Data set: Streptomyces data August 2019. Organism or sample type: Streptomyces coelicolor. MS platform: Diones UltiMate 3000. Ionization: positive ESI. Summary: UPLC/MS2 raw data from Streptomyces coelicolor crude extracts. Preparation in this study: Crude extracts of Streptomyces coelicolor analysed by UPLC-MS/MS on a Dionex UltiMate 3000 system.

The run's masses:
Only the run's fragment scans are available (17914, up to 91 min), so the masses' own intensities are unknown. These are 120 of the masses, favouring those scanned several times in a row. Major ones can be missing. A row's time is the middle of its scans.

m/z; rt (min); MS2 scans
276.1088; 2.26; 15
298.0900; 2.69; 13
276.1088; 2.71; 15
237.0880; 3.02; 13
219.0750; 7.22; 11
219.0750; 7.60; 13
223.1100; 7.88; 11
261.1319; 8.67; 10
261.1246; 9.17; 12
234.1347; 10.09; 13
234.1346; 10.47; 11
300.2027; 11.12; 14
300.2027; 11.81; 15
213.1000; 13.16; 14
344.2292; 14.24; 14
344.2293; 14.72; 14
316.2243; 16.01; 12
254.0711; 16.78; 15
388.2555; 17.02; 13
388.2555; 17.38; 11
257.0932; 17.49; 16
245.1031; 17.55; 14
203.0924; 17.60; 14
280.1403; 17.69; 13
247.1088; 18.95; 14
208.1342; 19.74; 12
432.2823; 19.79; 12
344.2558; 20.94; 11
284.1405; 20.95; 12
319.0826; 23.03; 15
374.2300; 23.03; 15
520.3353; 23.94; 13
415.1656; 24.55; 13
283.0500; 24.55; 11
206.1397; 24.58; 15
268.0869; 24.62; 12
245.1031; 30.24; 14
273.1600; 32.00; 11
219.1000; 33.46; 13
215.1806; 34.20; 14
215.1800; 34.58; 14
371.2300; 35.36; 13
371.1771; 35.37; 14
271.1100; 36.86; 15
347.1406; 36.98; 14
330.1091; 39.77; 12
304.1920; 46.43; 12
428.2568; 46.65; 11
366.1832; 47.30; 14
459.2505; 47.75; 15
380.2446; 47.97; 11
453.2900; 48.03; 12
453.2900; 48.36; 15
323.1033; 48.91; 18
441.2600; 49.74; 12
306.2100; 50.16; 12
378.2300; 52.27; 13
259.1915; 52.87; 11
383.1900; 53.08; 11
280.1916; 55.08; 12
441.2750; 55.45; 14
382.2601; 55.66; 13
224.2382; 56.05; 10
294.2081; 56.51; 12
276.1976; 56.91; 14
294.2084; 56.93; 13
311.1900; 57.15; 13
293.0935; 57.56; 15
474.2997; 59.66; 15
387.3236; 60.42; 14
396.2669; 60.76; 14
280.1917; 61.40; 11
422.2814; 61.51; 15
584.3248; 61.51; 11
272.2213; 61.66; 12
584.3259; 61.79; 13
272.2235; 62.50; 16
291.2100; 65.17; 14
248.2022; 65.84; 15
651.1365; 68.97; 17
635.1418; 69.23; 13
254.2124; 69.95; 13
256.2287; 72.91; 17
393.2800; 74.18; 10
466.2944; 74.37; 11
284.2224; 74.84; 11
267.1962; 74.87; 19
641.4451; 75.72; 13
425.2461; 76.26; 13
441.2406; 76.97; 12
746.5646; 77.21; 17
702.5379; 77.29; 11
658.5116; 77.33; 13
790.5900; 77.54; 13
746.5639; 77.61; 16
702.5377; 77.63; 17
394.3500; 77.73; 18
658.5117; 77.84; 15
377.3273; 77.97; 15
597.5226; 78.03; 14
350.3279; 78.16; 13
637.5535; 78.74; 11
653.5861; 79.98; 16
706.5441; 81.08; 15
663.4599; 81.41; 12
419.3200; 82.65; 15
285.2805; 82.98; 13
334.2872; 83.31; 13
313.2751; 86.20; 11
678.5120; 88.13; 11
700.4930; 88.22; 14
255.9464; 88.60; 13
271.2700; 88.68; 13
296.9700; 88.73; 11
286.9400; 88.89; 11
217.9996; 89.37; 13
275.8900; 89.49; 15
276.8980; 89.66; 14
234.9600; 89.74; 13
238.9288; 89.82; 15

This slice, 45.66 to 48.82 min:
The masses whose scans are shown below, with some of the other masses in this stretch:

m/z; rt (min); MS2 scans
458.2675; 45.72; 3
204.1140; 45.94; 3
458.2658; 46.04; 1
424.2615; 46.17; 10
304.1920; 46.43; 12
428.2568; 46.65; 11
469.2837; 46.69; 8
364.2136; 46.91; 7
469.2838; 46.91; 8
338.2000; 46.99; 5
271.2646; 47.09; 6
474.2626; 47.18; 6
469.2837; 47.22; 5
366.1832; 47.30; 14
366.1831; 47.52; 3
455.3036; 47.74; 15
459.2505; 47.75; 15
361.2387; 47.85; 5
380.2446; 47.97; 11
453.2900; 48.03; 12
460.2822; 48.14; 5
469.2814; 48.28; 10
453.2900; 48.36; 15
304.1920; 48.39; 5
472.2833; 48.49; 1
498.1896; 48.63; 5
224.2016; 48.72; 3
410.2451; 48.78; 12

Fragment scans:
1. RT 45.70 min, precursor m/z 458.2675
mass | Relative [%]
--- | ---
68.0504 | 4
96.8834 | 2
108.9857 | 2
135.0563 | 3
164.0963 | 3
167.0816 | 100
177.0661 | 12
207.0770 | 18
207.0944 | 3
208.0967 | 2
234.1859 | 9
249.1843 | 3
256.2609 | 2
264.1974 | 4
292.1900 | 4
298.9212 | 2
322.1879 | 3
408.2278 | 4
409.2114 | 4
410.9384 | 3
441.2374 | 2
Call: Ion formula probably C25H36N3O5+. This spectrum alone may not be enough to confirm it.
Peaks: 68.0504: C4H6N+; 167.0816: C8H11N2O2+; 177.0661: C9H9N2O2+; 207.0770: C10H11N2O3+; 234.1859: C15H24NO+

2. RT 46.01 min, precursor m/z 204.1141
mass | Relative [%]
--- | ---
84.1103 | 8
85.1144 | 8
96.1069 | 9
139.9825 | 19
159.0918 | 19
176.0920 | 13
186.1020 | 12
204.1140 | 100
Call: Ion formula probably C11H14N3O+.

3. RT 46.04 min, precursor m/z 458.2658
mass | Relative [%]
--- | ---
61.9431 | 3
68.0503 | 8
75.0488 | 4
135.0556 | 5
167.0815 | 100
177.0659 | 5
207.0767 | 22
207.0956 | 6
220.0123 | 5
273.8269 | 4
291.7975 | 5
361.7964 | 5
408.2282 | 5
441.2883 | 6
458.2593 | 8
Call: Fragments with one fitting formula: 135.0556 C7H7N2O+, 68.0503 C4H6N+.

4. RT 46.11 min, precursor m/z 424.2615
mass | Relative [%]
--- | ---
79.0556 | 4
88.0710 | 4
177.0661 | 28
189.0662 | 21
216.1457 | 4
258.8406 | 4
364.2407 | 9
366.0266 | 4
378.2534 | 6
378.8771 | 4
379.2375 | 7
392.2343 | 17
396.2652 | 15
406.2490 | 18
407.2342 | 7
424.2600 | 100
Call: Likely formula C25H33N3O3 ([M+H]+, ion C25H34N3O3+).
Peaks: 79.0556: C6H7+; 177.0661: C9H9N2O2+; 189.0662: C10H9N2O2+; 364.2407: C23H30N3O+ (C2H4O2 lost); 392.2343: C24H30N3O2+ (CH4O lost); 407.2342: C25H31N2O3+ (NH3 lost); 424.2600: C25H34N3O3+ precursor

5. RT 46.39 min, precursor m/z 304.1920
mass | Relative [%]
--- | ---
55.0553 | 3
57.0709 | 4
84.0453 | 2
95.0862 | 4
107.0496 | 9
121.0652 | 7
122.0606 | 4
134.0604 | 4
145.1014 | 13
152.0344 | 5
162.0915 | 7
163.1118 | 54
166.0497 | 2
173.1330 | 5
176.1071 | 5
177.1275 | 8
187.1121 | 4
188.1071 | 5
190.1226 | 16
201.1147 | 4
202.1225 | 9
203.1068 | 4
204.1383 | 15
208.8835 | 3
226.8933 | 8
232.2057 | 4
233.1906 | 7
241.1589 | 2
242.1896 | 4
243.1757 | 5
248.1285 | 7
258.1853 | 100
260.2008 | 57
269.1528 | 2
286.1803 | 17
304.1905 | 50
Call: Fragments with one fitting formula: 121.0652 C8H9O+, 107.0496 C7H7O+.

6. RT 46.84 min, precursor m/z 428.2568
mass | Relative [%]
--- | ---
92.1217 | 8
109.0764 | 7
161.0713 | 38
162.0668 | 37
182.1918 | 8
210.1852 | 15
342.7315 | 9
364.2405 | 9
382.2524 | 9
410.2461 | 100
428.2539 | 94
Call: Precursor loses H2O to 410.2461. Fragments with one fitting formula: 109.0764 C6H9N2+.

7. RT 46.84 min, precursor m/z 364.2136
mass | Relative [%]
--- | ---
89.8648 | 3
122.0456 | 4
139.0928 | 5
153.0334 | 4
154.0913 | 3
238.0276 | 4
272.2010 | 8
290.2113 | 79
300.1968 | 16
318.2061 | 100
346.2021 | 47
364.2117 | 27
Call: Likely formula C20H29NO5 ([M+H]+, ion C20H30NO5+).

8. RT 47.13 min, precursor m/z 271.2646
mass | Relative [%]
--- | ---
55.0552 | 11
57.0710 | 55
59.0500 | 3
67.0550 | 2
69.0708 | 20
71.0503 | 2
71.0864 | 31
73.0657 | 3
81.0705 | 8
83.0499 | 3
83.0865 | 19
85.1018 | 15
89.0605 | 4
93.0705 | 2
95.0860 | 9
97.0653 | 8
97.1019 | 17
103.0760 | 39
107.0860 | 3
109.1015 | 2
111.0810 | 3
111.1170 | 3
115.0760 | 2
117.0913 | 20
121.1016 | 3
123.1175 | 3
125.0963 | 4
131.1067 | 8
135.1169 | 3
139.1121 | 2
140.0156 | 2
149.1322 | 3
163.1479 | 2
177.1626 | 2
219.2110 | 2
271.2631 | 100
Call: Fragments with one fitting formula: 117.0913 C6H13O2+, 111.1170 C8H15+, 103.0760 C5H11O2+, 97.1019 C7H13+, 89.0605 C4H9O2+, 85.1018 C6H13+, 83.0865 C6H11+, 73.0657 C4H9O+, 71.0864 C5H11+, 69.0708 C5H9+, 59.0500 C3H7O+.

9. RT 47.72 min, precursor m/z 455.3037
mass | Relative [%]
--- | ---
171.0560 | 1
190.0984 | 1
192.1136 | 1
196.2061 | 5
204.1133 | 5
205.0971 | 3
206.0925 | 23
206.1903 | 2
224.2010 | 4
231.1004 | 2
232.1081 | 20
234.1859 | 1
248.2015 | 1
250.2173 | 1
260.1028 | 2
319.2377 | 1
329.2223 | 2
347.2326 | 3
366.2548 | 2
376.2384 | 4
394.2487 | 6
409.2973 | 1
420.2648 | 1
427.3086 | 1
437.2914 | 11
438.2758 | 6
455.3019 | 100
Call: Ion formula C26H39N4O3+; adduct and structure open. A better scan would help confirm this.

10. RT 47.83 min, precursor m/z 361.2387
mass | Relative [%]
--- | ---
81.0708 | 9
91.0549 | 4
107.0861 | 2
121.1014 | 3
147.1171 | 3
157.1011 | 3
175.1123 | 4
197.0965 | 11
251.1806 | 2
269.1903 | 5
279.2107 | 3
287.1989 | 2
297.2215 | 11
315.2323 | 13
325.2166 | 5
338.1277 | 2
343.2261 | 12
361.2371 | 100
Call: Precursor loses CH2O2 to 315.2323. Fragments with one fitting formula: 147.1171 C11H15+, 121.1014 C9H13+, 107.0861 C8H11+, 91.0549 C7H7+, 81.0708 C6H9+.

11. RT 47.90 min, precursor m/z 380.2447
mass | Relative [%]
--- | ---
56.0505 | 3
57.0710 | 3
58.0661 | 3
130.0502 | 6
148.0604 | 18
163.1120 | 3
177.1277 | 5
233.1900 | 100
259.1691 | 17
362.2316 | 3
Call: Likely formula C21H33NO5 ([M+H]+, ion C21H34NO5+).

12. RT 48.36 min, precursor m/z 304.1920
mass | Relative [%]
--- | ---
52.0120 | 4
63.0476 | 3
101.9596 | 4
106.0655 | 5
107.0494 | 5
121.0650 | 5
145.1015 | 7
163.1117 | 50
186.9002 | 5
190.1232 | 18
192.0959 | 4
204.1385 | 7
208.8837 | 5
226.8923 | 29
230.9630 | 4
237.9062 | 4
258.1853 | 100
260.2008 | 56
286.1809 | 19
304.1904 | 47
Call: Precursor loses H2O to 286.1809. Fragments with one fitting formula: 121.0650 C8H9O+, 107.0494 C7H7O+.

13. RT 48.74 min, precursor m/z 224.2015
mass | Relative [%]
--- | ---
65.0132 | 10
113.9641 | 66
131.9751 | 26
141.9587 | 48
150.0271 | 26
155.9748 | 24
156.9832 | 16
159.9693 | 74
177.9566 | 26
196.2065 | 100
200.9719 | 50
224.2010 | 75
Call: Ion formula probably C14H26NO+. This spectrum alone may not be enough to confirm it.

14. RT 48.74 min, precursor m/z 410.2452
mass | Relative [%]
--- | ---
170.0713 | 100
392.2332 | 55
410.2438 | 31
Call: Likely formula C24H31N3O3 ([M+H]+, ion C24H32N3O3+). A better scan would help confirm this.
Peaks: 170.0713: C10H8N3+; 410.2438: C24H32N3O3+ precursor

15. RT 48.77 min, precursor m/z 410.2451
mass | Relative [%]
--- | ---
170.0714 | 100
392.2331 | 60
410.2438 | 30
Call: Ion formula probably C24H32N3O3+. A better scan would help confirm this.
Peaks: 170.0714: C10H8N3+; 410.2438: C24H32N3O3+ precursor

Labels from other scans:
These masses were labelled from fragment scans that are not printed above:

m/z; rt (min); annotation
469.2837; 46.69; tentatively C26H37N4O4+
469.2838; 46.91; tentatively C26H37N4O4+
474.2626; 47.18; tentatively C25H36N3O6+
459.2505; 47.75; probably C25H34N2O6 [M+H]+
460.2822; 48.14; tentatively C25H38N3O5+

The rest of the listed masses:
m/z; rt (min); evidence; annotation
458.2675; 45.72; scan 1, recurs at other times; tentatively C25H36N3O5+ (perhaps background, or a peak's tail)
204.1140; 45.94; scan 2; tentatively C11H14N3O+
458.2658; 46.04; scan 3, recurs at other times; unknown (perhaps background, or a peak's tail)
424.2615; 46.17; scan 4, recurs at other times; probably C25H33N3O3 [M+H]+ (perhaps background, or a peak's tail)
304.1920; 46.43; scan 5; unknown
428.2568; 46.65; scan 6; unknown
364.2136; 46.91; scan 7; probably C20H29NO5 [M+H]+
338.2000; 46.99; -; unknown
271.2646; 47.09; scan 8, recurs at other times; unknown (perhaps background, or a peak's tail)
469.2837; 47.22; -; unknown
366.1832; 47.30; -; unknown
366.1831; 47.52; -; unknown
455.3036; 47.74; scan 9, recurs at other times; probably C26H39N4O3+ (perhaps background, or a peak's tail)
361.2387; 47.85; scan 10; unknown
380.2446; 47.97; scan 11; probably C21H33NO5 [M+H]+
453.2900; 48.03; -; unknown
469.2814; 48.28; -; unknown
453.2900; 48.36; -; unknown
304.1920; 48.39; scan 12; unknown
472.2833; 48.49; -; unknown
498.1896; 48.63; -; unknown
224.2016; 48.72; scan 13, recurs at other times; tentatively C14H26NO+ (perhaps background, or a peak's tail)
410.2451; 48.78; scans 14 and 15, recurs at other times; probably C24H31N3O3 [M+H]+ (perhaps background, or a peak's tail)